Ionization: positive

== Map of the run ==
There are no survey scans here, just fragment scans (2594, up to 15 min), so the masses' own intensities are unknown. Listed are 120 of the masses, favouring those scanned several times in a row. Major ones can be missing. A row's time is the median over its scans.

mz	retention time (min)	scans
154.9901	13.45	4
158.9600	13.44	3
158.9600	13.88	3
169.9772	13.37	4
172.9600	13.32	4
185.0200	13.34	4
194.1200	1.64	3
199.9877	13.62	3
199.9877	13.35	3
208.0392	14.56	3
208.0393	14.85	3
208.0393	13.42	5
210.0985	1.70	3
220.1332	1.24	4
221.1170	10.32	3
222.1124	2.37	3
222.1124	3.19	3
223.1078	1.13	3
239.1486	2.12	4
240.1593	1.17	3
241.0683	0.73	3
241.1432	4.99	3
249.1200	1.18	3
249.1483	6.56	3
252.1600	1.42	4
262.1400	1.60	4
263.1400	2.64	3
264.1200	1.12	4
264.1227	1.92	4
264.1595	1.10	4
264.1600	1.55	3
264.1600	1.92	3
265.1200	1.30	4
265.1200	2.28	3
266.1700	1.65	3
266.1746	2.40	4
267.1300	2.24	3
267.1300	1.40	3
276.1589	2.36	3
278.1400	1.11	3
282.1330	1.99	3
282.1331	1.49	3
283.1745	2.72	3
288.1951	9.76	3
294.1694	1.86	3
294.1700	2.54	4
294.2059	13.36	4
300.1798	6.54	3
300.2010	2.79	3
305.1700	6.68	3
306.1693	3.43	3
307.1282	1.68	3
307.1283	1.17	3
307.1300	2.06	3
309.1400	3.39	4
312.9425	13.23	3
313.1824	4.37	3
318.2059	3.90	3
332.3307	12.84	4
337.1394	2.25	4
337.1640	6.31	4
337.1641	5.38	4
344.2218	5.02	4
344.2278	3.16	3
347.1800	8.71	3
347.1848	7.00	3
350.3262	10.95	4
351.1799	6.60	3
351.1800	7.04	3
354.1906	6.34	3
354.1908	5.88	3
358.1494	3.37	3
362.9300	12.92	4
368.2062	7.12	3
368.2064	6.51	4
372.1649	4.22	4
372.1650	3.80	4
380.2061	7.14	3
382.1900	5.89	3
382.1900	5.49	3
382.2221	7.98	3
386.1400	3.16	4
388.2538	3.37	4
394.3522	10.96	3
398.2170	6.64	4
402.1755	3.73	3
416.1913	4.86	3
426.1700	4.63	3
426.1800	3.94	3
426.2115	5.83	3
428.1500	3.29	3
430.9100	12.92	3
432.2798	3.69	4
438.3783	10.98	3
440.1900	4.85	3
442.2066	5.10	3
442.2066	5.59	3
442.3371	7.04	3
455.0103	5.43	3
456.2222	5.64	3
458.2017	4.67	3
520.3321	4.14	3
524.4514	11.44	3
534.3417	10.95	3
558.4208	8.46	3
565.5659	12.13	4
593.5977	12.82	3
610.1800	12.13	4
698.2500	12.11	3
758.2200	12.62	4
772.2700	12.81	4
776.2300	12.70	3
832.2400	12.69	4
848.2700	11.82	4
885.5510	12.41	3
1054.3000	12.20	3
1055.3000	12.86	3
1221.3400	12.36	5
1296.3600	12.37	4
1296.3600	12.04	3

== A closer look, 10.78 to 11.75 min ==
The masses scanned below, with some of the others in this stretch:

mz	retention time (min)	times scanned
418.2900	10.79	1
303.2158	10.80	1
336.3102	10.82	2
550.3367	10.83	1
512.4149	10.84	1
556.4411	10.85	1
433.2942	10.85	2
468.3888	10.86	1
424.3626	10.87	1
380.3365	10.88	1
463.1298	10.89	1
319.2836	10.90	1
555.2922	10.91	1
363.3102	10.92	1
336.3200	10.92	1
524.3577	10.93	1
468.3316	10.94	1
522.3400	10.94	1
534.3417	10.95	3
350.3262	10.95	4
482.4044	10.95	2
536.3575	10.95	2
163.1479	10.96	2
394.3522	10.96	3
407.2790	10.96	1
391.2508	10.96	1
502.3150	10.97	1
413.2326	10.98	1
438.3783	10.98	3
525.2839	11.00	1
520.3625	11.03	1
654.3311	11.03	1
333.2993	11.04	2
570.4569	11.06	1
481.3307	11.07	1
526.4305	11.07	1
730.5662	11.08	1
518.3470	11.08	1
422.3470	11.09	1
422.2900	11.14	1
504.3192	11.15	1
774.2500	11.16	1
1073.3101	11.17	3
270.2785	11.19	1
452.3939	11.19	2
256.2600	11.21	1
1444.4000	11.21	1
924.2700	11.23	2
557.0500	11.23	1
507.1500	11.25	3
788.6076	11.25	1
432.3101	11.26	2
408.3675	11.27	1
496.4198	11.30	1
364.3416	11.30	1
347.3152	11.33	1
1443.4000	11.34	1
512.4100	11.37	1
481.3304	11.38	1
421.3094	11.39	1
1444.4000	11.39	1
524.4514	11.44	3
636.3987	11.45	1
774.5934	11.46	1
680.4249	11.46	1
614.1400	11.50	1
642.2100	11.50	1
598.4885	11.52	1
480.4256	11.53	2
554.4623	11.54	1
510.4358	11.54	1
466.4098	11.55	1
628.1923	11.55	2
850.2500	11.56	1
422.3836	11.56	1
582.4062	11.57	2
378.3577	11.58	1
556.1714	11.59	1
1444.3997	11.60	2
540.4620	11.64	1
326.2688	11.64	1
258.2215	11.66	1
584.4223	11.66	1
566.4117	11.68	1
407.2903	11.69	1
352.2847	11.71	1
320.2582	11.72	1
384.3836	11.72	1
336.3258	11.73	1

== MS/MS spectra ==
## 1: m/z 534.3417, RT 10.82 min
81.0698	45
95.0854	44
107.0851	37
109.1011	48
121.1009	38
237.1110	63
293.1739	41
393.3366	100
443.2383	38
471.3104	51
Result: Tentative composition C30H48NO7+. (p = 0.64).
Assigned peaks: m/z 471.3104 C29H43O5+ (CH5NO2 lost); m/z 393.3366 C25H45O3+; m/z 293.1739 C17H25O4+; m/z 237.1110 C13H17O4+; m/z 121.1009 C9H13+; m/z 109.1011 C8H13+; m/z 107.0851 C8H11+; m/z 95.0854 C7H11+; m/z 81.0698 C6H9+

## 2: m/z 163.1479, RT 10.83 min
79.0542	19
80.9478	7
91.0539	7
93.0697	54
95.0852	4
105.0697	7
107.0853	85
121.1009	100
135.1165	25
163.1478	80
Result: Ion formula C12H19+; adduct and structure open. (p = 1.00).
Assigned peaks: m/z 163.1478 C12H19+ precursor; m/z 135.1165 C10H15+ (C2H4 lost); m/z 121.1009 C9H13+ (C3H6 lost); m/z 107.0853 C8H11+ (C4H8 lost); m/z 105.0697 C8H9+ (C4H10 lost); m/z 95.0852 C7H11+ (C5H8 lost); m/z 93.0697 C7H9+ (C5H10 lost); m/z 91.0539 C7H7+ (C5H12 lost); m/z 79.0542 C6H7+ (C6H12 lost)

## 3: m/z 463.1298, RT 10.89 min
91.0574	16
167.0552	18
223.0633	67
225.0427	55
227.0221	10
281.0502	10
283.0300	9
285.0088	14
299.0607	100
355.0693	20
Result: Reads as siloxane background ion. (p = 0.97)

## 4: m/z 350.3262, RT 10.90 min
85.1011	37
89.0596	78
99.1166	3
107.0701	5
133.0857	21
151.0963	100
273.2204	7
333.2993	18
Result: [M+NH4]+ of C19H40O4; a weak lead is 2-[2-(2-tridecoxyethoxy)ethoxy]ethanol, CCCCCCCCCCCCCOCCOCCOCCO or something close to it. (p = 0.57). Likely class: Organooxygen compounds.
Assigned peaks: m/z 333.2993 C19H41O4+ (NH3 lost); m/z 151.0963 C6H15O4+; m/z 107.0701 C4H11O3+; m/z 85.1011 C6H13+

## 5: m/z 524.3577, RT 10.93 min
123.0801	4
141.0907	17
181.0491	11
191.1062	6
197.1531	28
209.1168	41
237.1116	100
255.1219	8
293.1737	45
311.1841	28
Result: Tentative composition C29H50NO7+. (p = 0.85).
Assigned peaks: m/z 311.1841 C17H27O5+; m/z 293.1737 C17H25O4+; m/z 255.1219 C13H19O5+; m/z 237.1116 C13H17O4+; m/z 209.1168 C12H17O3+; m/z 197.1531 C12H21O2+; m/z 191.1062 C12H15O2+; m/z 181.0491 C9H9O4+; m/z 141.0907 C8H13O2+; m/z 123.0801 C8H11O+

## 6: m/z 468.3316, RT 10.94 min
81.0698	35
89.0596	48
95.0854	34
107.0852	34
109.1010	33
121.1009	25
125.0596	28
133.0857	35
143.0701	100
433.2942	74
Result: Ion formula C26H46NO6+; adduct and structure open. (p = 0.99).
Assigned peaks: m/z 433.2942 C26H41O5+ (H2O + NH3 lost); m/z 143.0701 C7H11O3+; m/z 125.0596 C7H9O2+; m/z 121.1009 C9H13+; m/z 109.1010 C8H13+; m/z 107.0852 C8H11+; m/z 95.0854 C7H11+; m/z 81.0698 C6H9+

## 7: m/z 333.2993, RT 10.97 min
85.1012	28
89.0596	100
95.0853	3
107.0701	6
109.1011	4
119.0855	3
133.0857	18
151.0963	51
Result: Ion formula C19H41O4+; adduct and structure open. (p = 1.00). Likely class: Organooxygen compounds.
Assigned peaks: m/z 151.0963 C6H15O4+; m/z 107.0701 C4H11O3+; m/z 85.1012 C6H13+

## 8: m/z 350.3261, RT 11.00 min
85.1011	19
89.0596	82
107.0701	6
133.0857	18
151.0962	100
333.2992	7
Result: [M+NH4]+ of C19H40O4; a weak lead is 2-[2-(2-tridecoxyethoxy)ethoxy]ethanol, CCCCCCCCCCCCCOCCOCCOCCO or something close to it. (p = 0.56). Likely class: Organooxygen compounds.
Assigned peaks: m/z 333.2992 C19H41O4+ (NH3 lost); m/z 151.0962 C6H15O4+; m/z 107.0701 C4H11O3+; m/z 85.1011 C6H13+

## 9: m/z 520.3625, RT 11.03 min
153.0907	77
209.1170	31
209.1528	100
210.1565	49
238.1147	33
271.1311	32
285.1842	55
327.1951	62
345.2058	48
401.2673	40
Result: Ion C30H50NO6+, likely [M+NH4]+ of C30H46O6; structure open. (p = 0.94).
Assigned peaks: m/z 401.2673 C25H37O4+; m/z 345.2058 C21H29O4+; m/z 285.1842 C19H25O2+; m/z 209.1528 C13H21O2+; m/z 209.1170 C12H17O3+; m/z 153.0907 C9H13O2+

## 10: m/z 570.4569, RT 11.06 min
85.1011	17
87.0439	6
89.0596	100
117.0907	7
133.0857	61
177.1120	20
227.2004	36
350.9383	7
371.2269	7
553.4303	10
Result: Ion C29H64NO9+, likely [M+NH4]+ of C29H60O9; structure open. (p = 0.95). Likely class: Organooxygen compounds.
Assigned peaks: m/z 553.4303 C29H61O9+ (NH3 lost); m/z 371.2269 C16H35O9+; m/z 227.2004 C14H27O2+; m/z 177.1120 C8H17O4+; m/z 133.0857 C6H13O3+; m/z 117.0907 C6H13O2+; m/z 89.0596 C4H9O2+; m/z 87.0439 C4H7O2+; m/z 85.1011 C6H13+

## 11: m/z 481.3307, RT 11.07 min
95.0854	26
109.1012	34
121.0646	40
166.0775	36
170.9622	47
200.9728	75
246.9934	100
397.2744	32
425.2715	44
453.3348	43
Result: Tentative composition C31H45O4+. Another ion of the same compound would help confirm this. (p = 0.87).
Assigned peaks: m/z 453.3348 C30H45O3+ (CO lost); m/z 397.2744 C26H37O3+ (C5H8O lost); m/z 166.0775 C13H10+•; m/z 121.0646 C8H9O+; m/z 109.1012 C8H13+; m/z 95.0854 C7H11+

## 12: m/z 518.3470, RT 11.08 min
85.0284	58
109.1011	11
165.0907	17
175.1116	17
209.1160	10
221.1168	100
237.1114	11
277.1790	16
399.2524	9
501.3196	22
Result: Ion C30H48NO6+, likely [M+NH4]+ of C30H44O6; structure open. (p = 0.96).
Assigned peaks: m/z 501.3196 C30H45O6+ (NH3 lost); m/z 399.2524 C25H35O4+; m/z 277.1790 C17H25O3+; m/z 237.1114 C13H17O4+; m/z 221.1168 C13H17O3+; m/z 209.1160 C12H17O3+; m/z 175.1116 C12H15O+; m/z 165.0907 C10H13O2+; m/z 109.1011 C8H13+; m/z 85.0284 C4H5O2+

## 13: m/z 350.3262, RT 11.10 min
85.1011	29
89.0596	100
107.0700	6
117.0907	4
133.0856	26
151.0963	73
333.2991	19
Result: [M+NH4]+ of C19H40O4; a weak lead is 2-[2-(2-tridecoxyethoxy)ethoxy]ethanol, CCCCCCCCCCCCCOCCOCCOCCO or something close to it. (p = 0.55). Likely class: Organooxygen compounds.
Assigned peaks: m/z 333.2991 C19H41O4+ (NH3 lost); m/z 151.0963 C6H15O4+; m/z 107.0700 C4H11O3+; m/z 85.1011 C6H13+

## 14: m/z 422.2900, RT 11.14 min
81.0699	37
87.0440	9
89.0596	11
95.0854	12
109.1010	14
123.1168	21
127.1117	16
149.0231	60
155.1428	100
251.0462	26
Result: Tentative composition C24H40NO5+. (p = 0.84).
Assigned peaks: m/z 155.1428 C10H19O+; m/z 149.0231 C8H5O3+; m/z 127.1117 C8H15O+; m/z 123.1168 C9H15+; m/z 109.1010 C8H13+; m/z 95.0854 C7H11+; m/z 87.0440 C4H7O2+; m/z 81.0699 C6H9+

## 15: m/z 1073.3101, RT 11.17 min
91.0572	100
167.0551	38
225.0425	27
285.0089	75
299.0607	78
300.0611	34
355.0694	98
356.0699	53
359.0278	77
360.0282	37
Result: Reads as siloxane background ion. (p = 0.95)

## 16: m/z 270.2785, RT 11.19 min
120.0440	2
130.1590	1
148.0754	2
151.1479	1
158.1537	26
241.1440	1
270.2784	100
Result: Ion C17H36NO+, likely [M+H]+ of C17H35NO; structure open. (p = 0.89).
Possible structures for C17H35NO [M+H]+ (probability): N-octylnonanamide, CCCCCCCCNC(=O)CCCCCCCC, p=42%; 7-methyl-N-octyloctanamide, CCCCCCCCNC(=O)CCCCCC(C)C, p=4%; none of these, p=54%
Assigned peaks: m/z 270.2784 C17H36NO+ precursor; m/z 158.1537 C9H20NO+; m/z 130.1590 C8H20N+

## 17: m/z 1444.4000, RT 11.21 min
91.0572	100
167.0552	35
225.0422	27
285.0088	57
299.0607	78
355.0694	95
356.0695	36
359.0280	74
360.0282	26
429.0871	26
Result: Reads as siloxane background ion. (p = 0.95)

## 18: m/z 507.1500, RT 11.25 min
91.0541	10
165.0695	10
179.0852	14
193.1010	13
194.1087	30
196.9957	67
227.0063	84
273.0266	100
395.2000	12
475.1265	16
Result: Fragments with one fitting formula: 91.0541 C7H7+. No formula scored well. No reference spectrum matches.

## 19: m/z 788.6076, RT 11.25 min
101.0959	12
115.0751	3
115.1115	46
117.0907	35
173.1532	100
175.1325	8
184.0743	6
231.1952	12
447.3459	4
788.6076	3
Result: Ion C40H86NO13+, likely [M+NH4]+ of C40H82O13; structure open. (p = 0.88). Likely class: Organooxygen compounds.
Possible structures for C40H82O13 [M+NH4]+ (probability): CCCCOCC(C)OCC(C)OCC(C)OCC(C)OCC(C)OCC(C)OCC(C)OCC(C)OCC(C)OCC(C)OCC(C)OCC(C)O, p=49%; CCCCOC(C)COC(C)COC(C)COC(C)COC(C)COC(C)COC(C)COC(C)COC(C)COC(C)COC(C)COC(C)CO, p=15%; none of these, p=36%
Assigned peaks: m/z 788.6076 C40H86NO13+ precursor; m/z 231.1952 C13H27O3+; m/z 175.1325 C9H19O3+; m/z 173.1532 C10H21O2+; m/z 117.0907 C6H13O2+; m/z 115.1115 C7H15O+; m/z 101.0959 C6H13O+

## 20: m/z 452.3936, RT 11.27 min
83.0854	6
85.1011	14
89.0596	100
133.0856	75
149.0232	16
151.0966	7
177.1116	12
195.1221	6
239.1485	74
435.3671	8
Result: Likely CCCCCCCCCCCCCCOCCOCCOCCOCCOCCO or a close isomer (C24H50O6, [M+NH4]+). (p = 0.73). Likely class: Organooxygen compounds.
Assigned peaks: m/z 435.3671 C24H51O6+ (NH3 lost); m/z 239.1485 C10H23O6+; m/z 195.1221 C8H19O5+; m/z 151.0966 C6H15O4+; m/z 85.1011 C6H13+; m/z 83.0854 C6H11+

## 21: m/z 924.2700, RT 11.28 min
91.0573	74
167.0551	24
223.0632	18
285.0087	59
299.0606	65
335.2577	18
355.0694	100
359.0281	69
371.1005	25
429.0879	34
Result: Reads as siloxane background ion. (p = 0.95)

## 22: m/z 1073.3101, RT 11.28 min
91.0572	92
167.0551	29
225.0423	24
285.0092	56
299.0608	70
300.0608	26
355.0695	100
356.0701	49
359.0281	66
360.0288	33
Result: Reads as siloxane background ion. (p = 0.95)

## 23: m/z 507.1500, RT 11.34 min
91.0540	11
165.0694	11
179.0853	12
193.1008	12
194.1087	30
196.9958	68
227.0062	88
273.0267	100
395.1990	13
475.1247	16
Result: Precursor loses CH4O to 475.1247. Fragments with one fitting formula: 91.0540 C7H7+. No formula scored well. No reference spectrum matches.

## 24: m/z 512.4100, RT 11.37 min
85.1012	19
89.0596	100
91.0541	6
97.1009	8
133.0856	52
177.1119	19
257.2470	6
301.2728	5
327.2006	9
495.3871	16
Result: Precursor ion composition C33H54NO3+; no structure assigned.
Assigned peaks: m/z 301.2728 C18H37O3+; m/z 257.2470 C16H33O2+; m/z 97.1009 C7H13+; m/z 91.0541 C7H7+; m/z 85.1012 C6H13+

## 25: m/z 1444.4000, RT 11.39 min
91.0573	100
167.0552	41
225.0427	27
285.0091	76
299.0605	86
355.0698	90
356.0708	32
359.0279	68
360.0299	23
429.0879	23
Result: Reads as siloxane background ion. (p = 0.95)

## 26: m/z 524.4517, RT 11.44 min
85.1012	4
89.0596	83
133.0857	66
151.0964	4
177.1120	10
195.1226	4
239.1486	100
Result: Ion C28H62NO7+, likely [M+NH4]+ of C28H58O7; structure open. (p = 0.78).
Possible structures for C28H58O7 [M+NH4]+ (probability): CCCCCCCCCCCCCCCCOCCOCCOCCOCCOCCOCCO, p=24%; CCCCCCCCCCCCCCCCC(O)COCCOCCOCCOCCOCCO (in silico), p=3%; none of these, p=73%
Assigned peaks: m/z 239.1486 C10H23O6+; m/z 151.0964 C6H15O4+

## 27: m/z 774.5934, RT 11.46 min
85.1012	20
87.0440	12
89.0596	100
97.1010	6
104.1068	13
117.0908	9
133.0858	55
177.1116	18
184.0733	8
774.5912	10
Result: Ion C39H84NO13+, likely [M+NH4]+ of C39H80O13; structure open. (p = 0.97). Likely class: Organooxygen compounds.
Possible structures for C39H80O13 [M+NH4]+ (probability): CCCCCCCCCCCCCCCOCCOCCOCCOCCOCCOCCOCCOCCOCCOCCOCCOCCO, p=49%; none of these, p=51%
Assigned peaks: m/z 774.5912 C39H84NO13+ precursor; m/z 177.1116 C8H17O4+; m/z 133.0858 C6H13O3+; m/z 117.0908 C6H13O2+; m/z 97.1010 C7H13+; m/z 89.0596 C4H9O2+; m/z 87.0440 C4H7O2+; m/z 85.1012 C6H13+

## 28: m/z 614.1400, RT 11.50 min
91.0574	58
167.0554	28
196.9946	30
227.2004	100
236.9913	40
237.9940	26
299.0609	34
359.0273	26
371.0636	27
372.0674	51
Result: Reads as siloxane background ion. A better scan would help confirm this. (p = 0.87)

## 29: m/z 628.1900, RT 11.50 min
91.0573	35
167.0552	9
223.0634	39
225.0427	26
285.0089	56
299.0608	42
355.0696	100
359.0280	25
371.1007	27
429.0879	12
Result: Reads as siloxane background ion. (p = 0.95)

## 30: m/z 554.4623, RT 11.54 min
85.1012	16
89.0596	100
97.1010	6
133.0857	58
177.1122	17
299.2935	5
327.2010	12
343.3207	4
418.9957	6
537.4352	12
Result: Ion C29H64NO8+, likely [M+NH4]+ of C29H60O8; structure open. (p = 0.98). Likely class: Organooxygen compounds.
Possible structures for C29H60O8 [M+NH4]+ (probability): CCCCCCCCCCCCCCCOCCOCCOCCOCCOCCOCCOCCO, p=48%; none of these, p=52%
Assigned peaks: m/z 537.4352 C29H61O8+ (NH3 lost); m/z 327.2010 C14H31O8+; m/z 299.2935 C19H39O2+; m/z 97.1010 C7H13+; m/z 85.1012 C6H13+

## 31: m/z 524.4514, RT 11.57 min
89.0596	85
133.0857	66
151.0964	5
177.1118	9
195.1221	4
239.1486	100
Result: Ion C28H62NO7+, likely [M+NH4]+ of C28H58O7; structure open. (p = 0.78).
Possible structures for C28H58O7 [M+NH4]+ (probability): CCCCCCCCCCCCCCCCOCCOCCOCCOCCOCCOCCO, p=24%; CCCCCCCCCCCCCCCCC(O)COCCOCCOCCOCCOCCO (in silico), p=3%; none of these, p=73%
Assigned peaks: m/z 239.1486 C10H23O6+; m/z 151.0964 C6H15O4+

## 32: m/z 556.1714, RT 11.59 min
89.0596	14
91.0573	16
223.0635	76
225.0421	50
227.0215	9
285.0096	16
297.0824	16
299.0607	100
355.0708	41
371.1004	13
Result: Reads as siloxane background ion. (p = 0.95)

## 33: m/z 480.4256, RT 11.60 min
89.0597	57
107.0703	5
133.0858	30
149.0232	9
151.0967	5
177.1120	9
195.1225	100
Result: Tentative composition C26H58NO6+. (p = 0.50).
Possible structures for C26H54O6 [M+NH4]+ (probability): 2-[2-[2-[2-(2-hexadecoxyethoxy)ethoxy]ethoxy]ethoxy]ethanol, CCCCCCCCCCCCCCCCOCCOCCOCCOCCOCCO, p=10%; none of these, p=90%
Assigned peaks: m/z 195.1225 C8H19O5+; m/z 151.0967 C6H15O4+; m/z 107.0703 C4H11O3+

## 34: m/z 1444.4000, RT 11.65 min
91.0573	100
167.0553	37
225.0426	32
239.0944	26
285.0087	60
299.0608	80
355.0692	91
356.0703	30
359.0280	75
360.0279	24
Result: Reads as siloxane background ion. (p = 0.95)

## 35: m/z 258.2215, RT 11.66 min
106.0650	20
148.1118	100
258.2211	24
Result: Ion formula C18H28N+; adduct and structure open. (p = 1.00).
Assigned peaks: m/z 258.2211 C18H28N+ precursor; m/z 148.1118 C10H14N+; m/z 106.0650 C7H8N+

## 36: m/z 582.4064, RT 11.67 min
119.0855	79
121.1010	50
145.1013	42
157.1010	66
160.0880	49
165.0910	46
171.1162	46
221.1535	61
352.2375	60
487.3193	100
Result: Fragments with one fitting formula: 171.1162 C13H15+, 165.0910 C10H13O2+, 157.1010 C12H13+, 145.1013 C11H13+, 121.1010 C9H13+, 119.0855 C9H11+. No formula scored well. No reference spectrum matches.

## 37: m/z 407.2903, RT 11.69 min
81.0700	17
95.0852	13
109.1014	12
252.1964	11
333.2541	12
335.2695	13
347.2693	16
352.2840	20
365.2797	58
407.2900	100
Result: Ion formula C23H39N2O4+; adduct and structure open. (p = 0.92).
Assigned peaks: m/z 407.2900 C23H39N2O4+ precursor; m/z 365.2797 C21H37N2O3+ (C2H2O lost); m/z 352.2840 C21H38NO3+ (C2HNO lost); m/z 347.2693 C21H35N2O2+ (C2H4O2 lost); m/z 335.2695 C20H35N2O2+ (C3H4O2 lost); m/z 333.2541 C20H33N2O2+ (C3H6O2 lost); m/z 109.1014 C8H13+; m/z 95.0852 C7H11+; m/z 81.0700 C6H9+

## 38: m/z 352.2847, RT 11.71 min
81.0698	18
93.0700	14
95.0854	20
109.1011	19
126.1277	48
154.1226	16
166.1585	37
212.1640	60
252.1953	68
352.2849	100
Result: Ion formula C21H38NO3+; adduct and structure open. (p = 0.99).
Assigned peaks: m/z 352.2849 C21H38NO3+ precursor; m/z 252.1953 C15H26NO2+; m/z 212.1640 C12H22NO2+; m/z 166.1585 C11H20N+; m/z 154.1226 C9H16NO+; m/z 126.1277 C8H16N+; m/z 109.1011 C8H13+; m/z 95.0854 C7H11+; m/z 93.0700 C7H9+; m/z 81.0698 C6H9+

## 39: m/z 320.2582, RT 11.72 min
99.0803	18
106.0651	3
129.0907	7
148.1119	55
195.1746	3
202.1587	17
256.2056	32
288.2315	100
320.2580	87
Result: Ion formula C20H34NO2+; adduct and structure open. (p = 1.00).
Assigned peaks: m/z 320.2580 C20H34NO2+ precursor; m/z 288.2315 C19H30NO+ (CH4O lost); m/z 256.2056 C18H26N+; m/z 202.1587 C14H20N+; m/z 148.1119 C10H14N+; m/z 129.0907 C7H13O2+; m/z 99.0803 C6H11O+

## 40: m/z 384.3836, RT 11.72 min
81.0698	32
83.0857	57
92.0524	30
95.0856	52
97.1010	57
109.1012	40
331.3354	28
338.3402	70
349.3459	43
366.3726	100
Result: Ion formula C24H50NO2+; adduct and structure open. (p = 1.00). Likely class: Fatty Acyls.
Assigned peaks: m/z 366.3726 C24H48NO+ (H2O lost); m/z 349.3459 C24H45O+ (H2O + NH3 lost); m/z 338.3402 C22H44NO+ (C2H6O lost); m/z 331.3354 C24H43+ (2 H2O + NH3 lost); m/z 109.1012 C8H13+; m/z 97.1010 C7H13+; m/z 95.0856 C7H11+; m/z 83.0857 C6H11+; m/z 81.0698 C6H9+

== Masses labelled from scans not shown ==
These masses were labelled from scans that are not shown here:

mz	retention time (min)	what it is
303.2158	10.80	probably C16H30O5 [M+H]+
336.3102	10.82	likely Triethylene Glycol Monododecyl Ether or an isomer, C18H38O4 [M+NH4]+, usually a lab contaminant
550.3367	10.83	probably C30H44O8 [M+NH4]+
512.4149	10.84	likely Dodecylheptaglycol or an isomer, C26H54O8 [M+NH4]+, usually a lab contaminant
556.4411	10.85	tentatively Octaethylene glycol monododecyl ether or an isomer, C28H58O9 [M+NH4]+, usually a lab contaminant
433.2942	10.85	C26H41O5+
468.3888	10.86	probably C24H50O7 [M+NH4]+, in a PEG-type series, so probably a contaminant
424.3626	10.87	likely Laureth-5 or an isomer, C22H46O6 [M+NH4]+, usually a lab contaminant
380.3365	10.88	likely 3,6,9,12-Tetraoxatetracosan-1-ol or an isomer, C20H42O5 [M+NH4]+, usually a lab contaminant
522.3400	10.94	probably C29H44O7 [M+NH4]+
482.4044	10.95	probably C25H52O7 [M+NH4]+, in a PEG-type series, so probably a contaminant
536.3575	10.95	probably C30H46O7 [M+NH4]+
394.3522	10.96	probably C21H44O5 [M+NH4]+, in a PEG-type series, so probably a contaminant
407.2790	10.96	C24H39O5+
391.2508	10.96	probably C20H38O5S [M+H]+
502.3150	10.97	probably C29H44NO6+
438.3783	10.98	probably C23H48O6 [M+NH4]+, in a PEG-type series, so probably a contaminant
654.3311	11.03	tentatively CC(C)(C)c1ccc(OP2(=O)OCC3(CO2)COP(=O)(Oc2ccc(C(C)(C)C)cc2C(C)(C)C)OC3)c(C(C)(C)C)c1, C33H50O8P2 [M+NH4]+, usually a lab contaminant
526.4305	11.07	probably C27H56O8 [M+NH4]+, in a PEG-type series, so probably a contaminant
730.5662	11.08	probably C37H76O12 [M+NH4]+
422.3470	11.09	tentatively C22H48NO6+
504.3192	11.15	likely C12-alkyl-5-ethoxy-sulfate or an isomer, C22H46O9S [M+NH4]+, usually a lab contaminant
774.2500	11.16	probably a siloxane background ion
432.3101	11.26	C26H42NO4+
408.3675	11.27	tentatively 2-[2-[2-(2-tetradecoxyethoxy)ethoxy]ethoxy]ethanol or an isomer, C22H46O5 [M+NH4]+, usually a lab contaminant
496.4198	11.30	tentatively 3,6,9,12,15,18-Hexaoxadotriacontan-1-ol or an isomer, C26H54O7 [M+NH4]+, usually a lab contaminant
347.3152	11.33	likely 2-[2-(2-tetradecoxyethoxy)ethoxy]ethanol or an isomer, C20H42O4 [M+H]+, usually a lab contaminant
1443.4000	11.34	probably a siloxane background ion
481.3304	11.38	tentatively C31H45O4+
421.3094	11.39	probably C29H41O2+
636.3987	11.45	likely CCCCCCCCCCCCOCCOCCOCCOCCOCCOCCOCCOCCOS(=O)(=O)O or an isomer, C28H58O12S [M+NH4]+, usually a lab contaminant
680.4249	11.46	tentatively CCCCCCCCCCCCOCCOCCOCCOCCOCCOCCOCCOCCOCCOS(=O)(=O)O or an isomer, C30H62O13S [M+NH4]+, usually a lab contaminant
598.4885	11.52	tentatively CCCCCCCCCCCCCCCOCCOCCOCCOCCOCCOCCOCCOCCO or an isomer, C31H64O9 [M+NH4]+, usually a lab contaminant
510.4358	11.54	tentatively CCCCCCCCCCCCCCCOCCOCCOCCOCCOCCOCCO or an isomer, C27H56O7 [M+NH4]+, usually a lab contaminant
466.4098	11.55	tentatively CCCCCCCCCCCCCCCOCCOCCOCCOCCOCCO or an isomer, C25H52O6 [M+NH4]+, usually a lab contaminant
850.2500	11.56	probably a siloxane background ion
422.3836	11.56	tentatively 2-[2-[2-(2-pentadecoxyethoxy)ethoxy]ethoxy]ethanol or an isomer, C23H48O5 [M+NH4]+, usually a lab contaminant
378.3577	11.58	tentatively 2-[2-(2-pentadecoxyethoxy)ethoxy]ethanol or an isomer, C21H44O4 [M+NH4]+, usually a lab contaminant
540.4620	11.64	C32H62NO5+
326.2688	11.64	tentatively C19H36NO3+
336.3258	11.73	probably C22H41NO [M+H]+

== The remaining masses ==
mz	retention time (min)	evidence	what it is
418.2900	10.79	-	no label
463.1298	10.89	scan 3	probably a siloxane background ion
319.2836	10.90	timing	probably [M+H]+ of the molecule that gives 336.3102 (likely Triethylene Glycol Monododecyl Ether or an isomer), usually a lab contaminant
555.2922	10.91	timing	probably [M+Na]+ of the molecule that gives 550.3367 (C30H44O8)
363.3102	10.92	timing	probably [M+H]+ of the molecule that gives 380.3365 (likely 3,6,9,12-Tetraoxatetracosan-1-ol or an isomer), usually a lab contaminant
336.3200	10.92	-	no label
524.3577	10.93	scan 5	tentatively C29H50NO7+
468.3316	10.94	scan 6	C26H46NO6+
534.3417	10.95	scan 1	tentatively C30H48NO7+
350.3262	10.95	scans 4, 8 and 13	tentatively 2-[2-(2-tridecoxyethoxy)ethoxy]ethanol or an isomer, C19H40O4 [M+NH4]+, usually a lab contaminant
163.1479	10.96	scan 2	C12H19+
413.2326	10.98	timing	probably [M+Na]+ of the molecule that gives 391.2508 (C20H38O5S)
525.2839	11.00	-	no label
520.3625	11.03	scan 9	probably C30H46O6 [M+NH4]+
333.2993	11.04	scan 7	C19H41O4+
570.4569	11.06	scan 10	probably C29H60O9 [M+NH4]+, in a PEG-type series, so probably a contaminant
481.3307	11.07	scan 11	tentatively C31H45O4+
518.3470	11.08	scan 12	probably C30H44O6 [M+NH4]+
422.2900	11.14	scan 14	tentatively C24H40NO5+
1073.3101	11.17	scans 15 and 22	probably a siloxane background ion
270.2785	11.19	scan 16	probably C17H35NO [M+H]+
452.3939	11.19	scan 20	likely CCCCCCCCCCCCCCOCCOCCOCCOCCOCCO or an isomer, C24H50O6 [M+NH4]+, usually a lab contaminant
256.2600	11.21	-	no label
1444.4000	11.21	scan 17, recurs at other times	probably a siloxane background ion (perhaps background, or a peak's tail)
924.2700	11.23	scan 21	probably a siloxane background ion
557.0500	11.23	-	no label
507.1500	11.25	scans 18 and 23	no label
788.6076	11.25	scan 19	probably C40H82O13 [M+NH4]+
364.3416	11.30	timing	probably [M+NH4]+ of the molecule that gives 347.3152 (likely 2-[2-(2-tetradecoxyethoxy)ethoxy]ethanol or an isomer), usually a lab contaminant
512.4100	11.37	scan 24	C33H54NO3+
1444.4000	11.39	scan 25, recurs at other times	probably a siloxane background ion (perhaps background, or a peak's tail)
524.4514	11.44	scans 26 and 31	probably C28H58O7 [M+NH4]+
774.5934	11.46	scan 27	probably C39H80O13 [M+NH4]+
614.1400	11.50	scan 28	probably a siloxane background ion
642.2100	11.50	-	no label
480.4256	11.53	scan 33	tentatively C26H58NO6+
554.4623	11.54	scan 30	probably C29H60O8 [M+NH4]+, in a PEG-type series, so probably a contaminant
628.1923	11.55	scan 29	probably a siloxane background ion
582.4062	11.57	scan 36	no label
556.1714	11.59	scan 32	probably a siloxane background ion
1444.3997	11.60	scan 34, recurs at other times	probably a siloxane background ion (perhaps background, or a peak's tail)
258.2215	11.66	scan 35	C18H28N+
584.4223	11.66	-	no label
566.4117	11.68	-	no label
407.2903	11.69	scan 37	C23H39N2O4+
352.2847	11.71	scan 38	C21H38NO3+
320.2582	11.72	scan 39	C20H34NO2+
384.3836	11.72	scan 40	C24H50NO2+

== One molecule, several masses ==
- At 10.82 min, 2 masses probably come from one molecule, likely Triethylene Glycol Monododecyl Ether or an isomer (C18H38O4), usually a lab contaminant: 336.3102 [M+NH4]+ and 319.2836 [M+H]+.
- At 10.83 min, 2 masses probably come from one molecule, C30H44O8: 550.3367 [M+NH4]+ and 555.2922 [M+Na]+.
- At 10.88 min, 2 masses probably come from one molecule, likely 3,6,9,12-Tetraoxatetracosan-1-ol or an isomer (C20H42O5), usually a lab contaminant: 380.3365 [M+NH4]+ and 363.3102 [M+H]+.
- At 10.96 min, 2 masses probably come from one molecule, C20H38O5S: 391.2508 [M+H]+ and 413.2326 [M+Na]+.
- At 11.33 min, 2 masses probably come from one molecule, likely 2-[2-(2-tetradecoxyethoxy)ethoxy]ethanol or an isomer (C20H42O4), usually a lab contaminant: 347.3152 [M+H]+ and 364.3416 [M+NH4]+.